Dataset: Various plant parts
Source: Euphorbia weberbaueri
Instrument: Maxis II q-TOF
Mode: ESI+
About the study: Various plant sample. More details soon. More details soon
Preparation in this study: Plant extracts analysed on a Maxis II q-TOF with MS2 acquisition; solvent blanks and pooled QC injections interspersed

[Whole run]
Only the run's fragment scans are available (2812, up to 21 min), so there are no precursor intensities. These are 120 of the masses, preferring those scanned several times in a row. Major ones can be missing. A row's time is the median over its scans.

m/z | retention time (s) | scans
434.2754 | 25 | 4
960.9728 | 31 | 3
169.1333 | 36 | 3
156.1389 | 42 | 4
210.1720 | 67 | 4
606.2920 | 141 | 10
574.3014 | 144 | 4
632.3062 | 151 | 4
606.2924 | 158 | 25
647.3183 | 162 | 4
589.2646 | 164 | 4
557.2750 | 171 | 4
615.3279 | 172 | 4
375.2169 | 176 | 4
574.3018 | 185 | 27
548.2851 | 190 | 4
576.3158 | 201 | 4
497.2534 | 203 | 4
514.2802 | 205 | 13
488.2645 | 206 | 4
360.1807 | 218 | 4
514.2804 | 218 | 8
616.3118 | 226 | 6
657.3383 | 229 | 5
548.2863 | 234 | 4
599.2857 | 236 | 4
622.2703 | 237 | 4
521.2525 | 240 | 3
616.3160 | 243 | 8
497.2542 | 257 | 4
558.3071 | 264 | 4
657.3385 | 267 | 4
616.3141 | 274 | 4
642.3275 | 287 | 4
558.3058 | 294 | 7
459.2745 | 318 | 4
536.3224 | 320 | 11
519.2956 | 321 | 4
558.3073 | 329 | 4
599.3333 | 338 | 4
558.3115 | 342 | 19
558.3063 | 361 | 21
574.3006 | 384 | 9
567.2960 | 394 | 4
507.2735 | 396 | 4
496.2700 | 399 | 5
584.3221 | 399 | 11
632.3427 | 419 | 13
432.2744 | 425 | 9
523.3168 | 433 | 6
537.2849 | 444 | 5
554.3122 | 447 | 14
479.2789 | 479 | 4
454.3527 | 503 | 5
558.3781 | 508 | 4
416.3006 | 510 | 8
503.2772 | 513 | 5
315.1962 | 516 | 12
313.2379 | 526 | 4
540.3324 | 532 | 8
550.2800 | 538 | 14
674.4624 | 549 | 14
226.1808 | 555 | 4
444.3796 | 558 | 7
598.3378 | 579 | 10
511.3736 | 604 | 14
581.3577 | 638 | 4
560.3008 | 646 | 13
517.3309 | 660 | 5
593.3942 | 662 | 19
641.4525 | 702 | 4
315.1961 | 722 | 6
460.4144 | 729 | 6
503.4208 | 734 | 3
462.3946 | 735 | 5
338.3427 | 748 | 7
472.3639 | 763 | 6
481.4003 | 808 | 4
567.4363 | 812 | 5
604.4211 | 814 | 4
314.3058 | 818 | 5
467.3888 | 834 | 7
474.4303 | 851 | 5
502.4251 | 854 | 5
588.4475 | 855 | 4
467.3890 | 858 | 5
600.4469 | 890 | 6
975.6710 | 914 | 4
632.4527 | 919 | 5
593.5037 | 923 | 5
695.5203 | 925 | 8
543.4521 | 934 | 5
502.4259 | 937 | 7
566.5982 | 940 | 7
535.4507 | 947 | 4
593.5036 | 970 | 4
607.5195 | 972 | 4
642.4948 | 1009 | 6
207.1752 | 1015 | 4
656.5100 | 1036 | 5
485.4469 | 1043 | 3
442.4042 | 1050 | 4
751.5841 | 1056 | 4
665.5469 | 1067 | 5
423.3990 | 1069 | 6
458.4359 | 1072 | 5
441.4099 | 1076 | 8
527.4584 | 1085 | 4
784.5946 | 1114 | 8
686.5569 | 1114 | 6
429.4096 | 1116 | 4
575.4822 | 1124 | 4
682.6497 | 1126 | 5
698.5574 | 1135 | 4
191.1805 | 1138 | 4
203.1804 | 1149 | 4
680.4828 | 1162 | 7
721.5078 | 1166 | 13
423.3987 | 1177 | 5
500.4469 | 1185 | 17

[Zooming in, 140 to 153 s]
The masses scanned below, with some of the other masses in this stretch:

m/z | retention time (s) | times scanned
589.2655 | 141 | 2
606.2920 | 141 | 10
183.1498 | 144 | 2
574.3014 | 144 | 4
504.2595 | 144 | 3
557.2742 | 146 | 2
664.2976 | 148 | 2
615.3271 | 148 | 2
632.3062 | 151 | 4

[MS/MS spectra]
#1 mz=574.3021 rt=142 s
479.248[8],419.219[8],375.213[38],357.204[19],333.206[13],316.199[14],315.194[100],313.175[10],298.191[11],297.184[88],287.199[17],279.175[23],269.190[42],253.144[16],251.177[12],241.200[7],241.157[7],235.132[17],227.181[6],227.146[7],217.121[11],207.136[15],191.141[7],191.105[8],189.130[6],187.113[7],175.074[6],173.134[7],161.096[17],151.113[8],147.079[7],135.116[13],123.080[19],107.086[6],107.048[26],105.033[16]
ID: C31H44NO9+; most likely C31H40O9 as [M+NH4]+. No structure assigned.
Peaks:
  375.213 C22H31O5+
  357.204 C22H29O4+
  333.206 C20H29O4+
  315.194 C20H27O3+
  297.184 C20H25O2+
  287.199 C19H27O2+
  279.175 C20H23O+
  269.190 C19H25O+
  253.144 C14H21O4+
  251.177 C19H23+
  241.157 C17H21O+
  235.132 C14H19O3+
  227.181 C17H23+
  217.121 C14H17O2+
  207.136 C13H19O2+
  191.141 C13H19O+
  191.105 C12H15O2+
  187.113 C13H15O+
  175.074 C11H11O2+
  161.096 C11H13O+
  151.113 C10H15O+
  147.079 C10H11O+
  135.116 C10H15+
  123.080 C8H11O+
  107.086 C8H11+
  107.048 C7H7O+
  105.033 C7H5O+

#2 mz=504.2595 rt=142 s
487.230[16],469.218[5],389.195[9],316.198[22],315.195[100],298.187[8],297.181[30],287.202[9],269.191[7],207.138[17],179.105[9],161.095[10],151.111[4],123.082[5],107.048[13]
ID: C27H38NO8+; most likely C27H34O8 as [M+NH4]+. No structure assigned.
Peaks:
  487.230 C27H35O8+ (NH3 lost)
  469.218 C27H33O7+ (H2O + NH3 lost)
  389.195 C22H29O6+
  315.195 C20H27O3+
  297.181 C20H25O2+
  287.202 C19H27O2+
  269.191 C19H25O+
  207.138 C13H19O2+
  179.105 C11H15O2+
  161.095 C11H13O+
  151.111 C10H15O+
  107.048 C7H7O+

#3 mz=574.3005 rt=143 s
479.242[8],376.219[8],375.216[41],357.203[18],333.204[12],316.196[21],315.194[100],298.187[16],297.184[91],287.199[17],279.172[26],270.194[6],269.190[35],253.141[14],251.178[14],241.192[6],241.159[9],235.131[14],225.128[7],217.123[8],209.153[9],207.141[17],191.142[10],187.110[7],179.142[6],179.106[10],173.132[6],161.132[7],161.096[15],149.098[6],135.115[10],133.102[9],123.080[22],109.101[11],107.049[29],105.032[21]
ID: C31H44NO9+; most likely C31H40O9 as [M+NH4]+. No structure assigned.
Peaks:
  479.242 C29H35O6+
  375.216 C22H31O5+
  357.203 C22H29O4+
  333.204 C20H29O4+
  315.194 C20H27O3+
  297.184 C20H25O2+
  287.199 C19H27O2+
  279.172 C20H23O+
  269.190 C19H25O+
  253.141 C14H21O4+
  251.178 C19H23+
  241.192 C18H25+
  241.159 C17H21O+
  235.131 C14H19O3+
  225.128 C16H17O+
  217.123 C14H17O2+
  209.153 C13H21O2+
  191.142 C13H19O+
  187.110 C13H15O+
  179.142 C12H19O+
  179.106 C11H15O2+
  173.132 C13H17+
  161.132 C12H17+
  161.096 C11H13O+
  135.115 C10H15+
  133.102 C10H13+
  123.080 C8H11O+
  109.101 C8H13+
  107.049 C7H7O+
  105.032 C7H5O+

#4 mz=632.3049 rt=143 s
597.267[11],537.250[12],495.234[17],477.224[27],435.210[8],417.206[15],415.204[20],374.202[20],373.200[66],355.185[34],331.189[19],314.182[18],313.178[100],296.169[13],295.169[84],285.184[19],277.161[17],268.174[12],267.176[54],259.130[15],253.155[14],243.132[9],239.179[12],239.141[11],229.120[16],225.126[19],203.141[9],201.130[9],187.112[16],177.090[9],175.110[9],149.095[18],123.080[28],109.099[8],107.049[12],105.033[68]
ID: The ion is C33H46NO11+.
Peaks:
  597.267 C33H41O10+ (H2O + NH3 lost)
  537.250 C31H37O8+
  495.234 C29H35O7+
  417.206 C20H33O9+
  373.200 C22H29O5+
  331.189 C20H27O4+
  313.178 C20H25O3+
  296.169 C12H26NO7+
  295.169 C20H23O2+
  285.184 C19H25O2+
  268.174 C11H26NO6+
  267.176 C19H23O+
  259.130 C16H19O3+
  253.155 C18H21O+
  239.179 C18H23+
  239.141 C17H19O+
  229.120 C15H17O2+
  225.126 C16H17O+
  203.141 C14H19O+
  187.112 C13H15O+
  177.090 C11H13O2+
  175.110 C12H15O+
  149.095 C10H13O+
  123.080 C8H11O+
  107.049 C7H7O+
  105.033 C7H5O+

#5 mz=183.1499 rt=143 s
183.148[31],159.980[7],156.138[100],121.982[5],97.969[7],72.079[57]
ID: C10H19N2O+; most likely C10H18N2O as [M+H]+. No structure assigned. This scan alone may not settle the call.
Chance of each structure:
  N-(1-cyano-2-methylpropyl)-3-methylbutanamide, CC(C)CC(=O)NC(C#N)C(C)C as [M+H]+: 0.07
  Valrocemide, CCCC(CCC)C(=O)NCC(N)=O as [M+H-H2O]+: 0.04
  N-(1-cyano-2-methylpropyl)-2,2-dimethylpropanamide, CC(C)C(C#N)NC(=O)C(C)(C)C as [M+H]+: 0.03
  something else: 0.86
Peaks:
  183.148 precursor
  156.138 C9H18NO+ (HCN lost)
  72.079 C4H10N+

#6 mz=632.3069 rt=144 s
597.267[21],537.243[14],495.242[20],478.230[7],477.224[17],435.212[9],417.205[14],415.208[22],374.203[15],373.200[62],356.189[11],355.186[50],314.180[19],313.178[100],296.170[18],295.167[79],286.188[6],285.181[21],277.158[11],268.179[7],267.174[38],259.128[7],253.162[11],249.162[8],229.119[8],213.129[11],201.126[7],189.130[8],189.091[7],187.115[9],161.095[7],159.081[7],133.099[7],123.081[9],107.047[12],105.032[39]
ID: C33H46NO11+; most likely C33H42O11 as [M+NH4]+. No structure assigned.
Peaks:
  597.267 C33H41O10+ (H2O + NH3 lost)
  537.243 C31H37O8+
  495.242 C29H35O7+
  435.212 C27H31O5+
  415.208 C24H31O6+
  373.200 C22H29O5+
  355.186 C22H27O4+
  313.178 C20H25O3+
  295.167 C20H23O2+
  277.158 C20H21O+
  267.174 C19H23O+
  253.162 C11H25O6+
  249.162 C19H21+
  213.129 C15H17O+
  201.126 C14H17O+
  189.091 C12H13O2+
  161.095 C11H13O+
  159.081 C11H11O+
  123.081 C8H11O+
  107.047 C7H7O+
  105.032 C7H5O+

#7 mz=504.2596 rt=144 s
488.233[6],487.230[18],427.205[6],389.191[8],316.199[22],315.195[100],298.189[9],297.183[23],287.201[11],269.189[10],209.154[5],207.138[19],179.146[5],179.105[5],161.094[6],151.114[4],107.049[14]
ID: C27H38NO8+; most likely C27H34O8 as [M+NH4]+. No structure assigned.
Peaks:
  487.230 C27H35O8+ (NH3 lost)
  389.191 C22H29O6+
  315.195 C20H27O3+
  297.183 C20H25O2+
  287.201 C19H27O2+
  269.189 C19H25O+
  209.154 C13H21O2+
  207.138 C13H19O2+
  179.105 C11H15O2+
  161.094 C11H13O+
  107.049 C7H7O+

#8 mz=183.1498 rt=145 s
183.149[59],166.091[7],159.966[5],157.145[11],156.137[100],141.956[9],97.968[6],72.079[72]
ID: C10H19N2O+; most likely C10H18N2O as [M+H]+. No structure assigned. This scan alone may not settle the call.
Chance of each structure:
  N-(1-cyano-2-methylpropyl)-3-methylbutanamide, CC(C)CC(=O)NC(C#N)C(C)C as [M+H]+: 0.07
  Valrocemide, CCCC(CCC)C(=O)NCC(N)=O as [M+H-H2O]+: 0.04
  N-(1-cyano-2-methylpropyl)-2,2-dimethylpropanamide, CC(C)C(C#N)NC(=O)C(C)(C)C as [M+H]+: 0.03
  something else: 0.86
Peaks:
  183.149 precursor
  156.137 C9H18NO+ (HCN lost)
  72.079 C4H10N+

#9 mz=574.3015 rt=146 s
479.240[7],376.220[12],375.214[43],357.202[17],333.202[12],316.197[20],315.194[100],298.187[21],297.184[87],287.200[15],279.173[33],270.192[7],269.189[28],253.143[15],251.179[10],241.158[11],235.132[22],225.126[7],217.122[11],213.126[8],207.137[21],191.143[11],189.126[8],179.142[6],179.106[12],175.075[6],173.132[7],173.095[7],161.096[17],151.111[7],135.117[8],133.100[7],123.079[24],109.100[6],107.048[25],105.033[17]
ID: C31H44NO9+; most likely C31H40O9 as [M+NH4]+. No structure assigned.
Chance of each structure for C31H40O9 [M+NH4]+:
  CC(=O)OC1CC(O)C(C)=CC2C(OC(=O)c3ccccc3)C(C)CC2(OC(C)=O)C(=O)C(C)=CC(O)C1(C)C: 0.23
  something else: 0.77
Peaks:
  479.240 C29H35O6+
  375.214 C22H31O5+
  357.202 C22H29O4+
  333.202 C20H29O4+
  315.194 C20H27O3+
  297.184 C20H25O2+
  287.200 C19H27O2+
  279.173 C20H23O+
  269.189 C19H25O+
  253.143 C14H21O4+
  251.179 C19H23+
  241.158 C17H21O+
  235.132 C14H19O3+
  225.126 C16H17O+
  217.122 C14H17O2+
  213.126 C15H17O+
  207.137 C13H19O2+
  191.143 C13H19O+
  189.126 C13H17O+
  179.142 C12H19O+
  179.106 C11H15O2+
  175.075 C11H11O2+
  173.132 C13H17+
  173.095 C12H13O+
  161.096 C11H13O+
  151.111 C10H15O+
  135.117 C10H15+
  133.100 C10H13+
  123.079 C8H11O+
  109.100 C8H13+
  107.048 C7H7O+
  105.033 C7H5O+

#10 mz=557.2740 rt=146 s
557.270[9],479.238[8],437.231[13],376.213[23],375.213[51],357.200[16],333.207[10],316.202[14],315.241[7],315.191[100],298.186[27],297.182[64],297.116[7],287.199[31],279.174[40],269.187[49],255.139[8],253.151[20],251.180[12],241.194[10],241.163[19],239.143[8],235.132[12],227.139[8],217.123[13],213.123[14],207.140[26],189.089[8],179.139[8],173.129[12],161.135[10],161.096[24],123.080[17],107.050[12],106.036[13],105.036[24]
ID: Comes out with scan 1, and together they fit one molecule, C31H40O9, as [M+NH4]+ there and [M+H]+ here. The ion is then C31H41O9+.
Peaks:
  557.270 precursor
  479.238 C29H35O6+ (C2H6O3 lost)
  437.231 C27H33O5+
  333.207 C20H29O4+
  315.191 C20H27O3+
  297.182 C20H25O2+
  297.116 C11H21O9+
  287.199 C19H27O2+
  279.174 C20H23O+
  269.187 C19H25O+
  255.139 C17H19O2+
  251.180 C19H23+
  241.194 C18H25+
  239.143 C17H19O+
  235.132 C14H19O3+
  217.123 C14H17O2+
  189.089 C12H13O2+
  161.096 C11H13O+
  123.080 C8H11O+
  107.050 C7H7O+

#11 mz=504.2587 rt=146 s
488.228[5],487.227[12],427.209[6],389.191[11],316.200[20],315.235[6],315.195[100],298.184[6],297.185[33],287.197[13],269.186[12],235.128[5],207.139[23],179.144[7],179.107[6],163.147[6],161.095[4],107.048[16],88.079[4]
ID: C27H38NO8+; most likely C27H34O8 as [M+NH4]+. No structure assigned.
Peaks:
  487.227 C27H35O8+ (NH3 lost)
  427.209 C25H31O6+ (C2H7NO2 lost)
  389.191 C22H29O6+
  315.195 C20H27O3+
  298.184 C12H28NO7+
  297.185 C20H25O2+
  287.197 C19H27O2+
  269.186 C19H25O+
  207.139 C13H19O2+
  179.144 C12H19O+
  179.107 C11H15O2+
  163.147 C12H19+
  161.095 C11H13O+
  107.048 C7H7O+

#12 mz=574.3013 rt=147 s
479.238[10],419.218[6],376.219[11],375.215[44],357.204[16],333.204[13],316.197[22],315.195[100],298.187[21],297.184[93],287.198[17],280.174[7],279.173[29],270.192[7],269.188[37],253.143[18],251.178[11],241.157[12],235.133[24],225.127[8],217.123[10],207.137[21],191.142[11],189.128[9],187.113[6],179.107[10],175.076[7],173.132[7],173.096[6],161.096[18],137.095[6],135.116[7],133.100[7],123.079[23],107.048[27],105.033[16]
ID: C31H44NO9+; most likely C31H40O9 as [M+NH4]+. No structure assigned.
Peaks:
  479.238 C29H35O6+
  375.215 C22H31O5+
  357.204 C22H29O4+
  333.204 C20H29O4+
  315.195 C20H27O3+
  297.184 C20H25O2+
  287.198 C19H27O2+
  279.173 C20H23O+
  269.188 C19H25O+
  253.143 C14H21O4+
  251.178 C19H23+
  241.157 C17H21O+
  235.133 C14H19O3+
  225.127 C16H17O+
  217.123 C14H17O2+
  207.137 C13H19O2+
  191.142 C13H19O+
  189.128 C13H17O+
  187.113 C13H15O+
  179.107 C11H15O2+
  175.076 C11H11O2+
  173.132 C13H17+
  173.096 C12H13O+
  161.096 C11H13O+
  137.095 C9H13O+
  135.116 C10H15+
  133.100 C10H13+
  123.079 C8H11O+
  107.048 C7H7O+
  105.033 C7H5O+

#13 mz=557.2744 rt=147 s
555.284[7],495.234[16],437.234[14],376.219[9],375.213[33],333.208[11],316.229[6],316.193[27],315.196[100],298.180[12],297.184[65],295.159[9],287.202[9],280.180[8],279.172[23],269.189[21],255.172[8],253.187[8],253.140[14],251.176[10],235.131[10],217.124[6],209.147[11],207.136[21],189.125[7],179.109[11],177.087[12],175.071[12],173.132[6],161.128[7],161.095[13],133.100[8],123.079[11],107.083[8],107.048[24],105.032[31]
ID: Appears at about the same time as scan 1, and together they fit one molecule, C31H40O9, as [M+NH4]+ there and [M+H]+ here. The ion is then C31H41O9+.
Peaks:
  495.234 C29H35O7+ (C2H6O2 lost)
  437.234 C27H33O5+
  333.208 C20H29O4+
  315.196 C20H27O3+
  297.184 C20H25O2+
  287.202 C19H27O2+
  279.172 C20H23O+
  269.189 C19H25O+
  255.172 C18H23O+
  251.176 C19H23+
  235.131 C14H19O3+
  217.124 C14H17O2+
  207.136 C13H19O2+
  189.125 C13H17O+
  173.132 C13H17+
  161.095 C11H13O+
  133.100 C10H13+
  123.079 C8H11O+
  107.083 C8H11+
  107.048 C7H7O+
  105.032 C7H5O+

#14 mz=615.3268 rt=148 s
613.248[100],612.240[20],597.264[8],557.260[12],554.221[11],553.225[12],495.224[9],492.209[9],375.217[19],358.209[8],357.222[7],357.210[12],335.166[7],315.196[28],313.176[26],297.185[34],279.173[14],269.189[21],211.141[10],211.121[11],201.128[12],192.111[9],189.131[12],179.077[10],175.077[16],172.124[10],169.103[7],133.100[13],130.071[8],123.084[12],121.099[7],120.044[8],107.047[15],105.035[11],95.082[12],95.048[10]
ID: The ion is C33H47N2O9+. Another ion of the same compound would help confirm this.
Peaks:
  375.217 C22H31O5+
  357.210 C15H33O9+
  315.196 C20H27O3+
  297.185 C20H25O2+
  279.173 C20H23O+
  269.189 C19H25O+
  211.141 C11H19N2O2+
  211.121 C14H15N2+
  201.128 C14H17O+
  133.100 C10H13+
  121.099 C4H13N2O2+
  120.044 C7H6NO+
  105.035 C7H5O+
  95.048 C6H7O+

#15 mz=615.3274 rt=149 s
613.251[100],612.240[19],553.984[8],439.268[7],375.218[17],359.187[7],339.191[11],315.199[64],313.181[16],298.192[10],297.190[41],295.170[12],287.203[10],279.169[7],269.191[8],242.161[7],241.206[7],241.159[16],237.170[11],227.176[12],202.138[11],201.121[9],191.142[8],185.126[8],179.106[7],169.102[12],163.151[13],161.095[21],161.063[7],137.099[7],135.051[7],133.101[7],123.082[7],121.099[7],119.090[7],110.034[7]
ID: The ion is C33H47N2O9+. Another ion of the same compound would help confirm this.
Peaks:
  375.218 C22H31O5+
  359.187 C21H27O5+
  339.191 C17H27N2O5+
  297.190 C13H29O7+
  295.170 C20H23O2+
  287.203 C19H27O2+
  279.169 C15H23N2O3+
  269.191 C19H25O+
  241.159 C17H21O+
  237.170 C11H25O5+
  227.176 C12H23N2O2+
  201.121 C9H17N2O3+
  191.142 C13H19O+
  185.126 C9H17N2O2+
  179.106 C11H15O2+
  169.102 C13H13+
  161.095 C11H13O+
  133.101 C10H13+
  121.099 C4H13N2O2+

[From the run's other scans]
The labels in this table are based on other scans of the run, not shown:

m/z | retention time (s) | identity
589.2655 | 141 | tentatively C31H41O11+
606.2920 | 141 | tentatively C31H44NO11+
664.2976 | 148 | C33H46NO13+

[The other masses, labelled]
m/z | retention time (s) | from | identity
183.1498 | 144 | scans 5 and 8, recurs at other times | probably C10H18N2O [M+H]+ (perhaps background, or a peak's tail)
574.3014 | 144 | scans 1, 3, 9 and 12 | probably C31H40O9 [M+NH4]+
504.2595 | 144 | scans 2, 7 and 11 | probably C27H34O8 [M+NH4]+
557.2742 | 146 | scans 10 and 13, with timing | probably [M+H]+ of the molecule that gives 574.3014 (C31H40O9)
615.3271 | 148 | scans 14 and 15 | probably C33H47N2O9+
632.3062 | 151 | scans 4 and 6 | probably C33H42O11 [M+NH4]+

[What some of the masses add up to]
- At 144 s, 2 masses probably come from one molecule, C31H40O9: 574.3014 [M+NH4]+ and 557.2742 [M+H]+.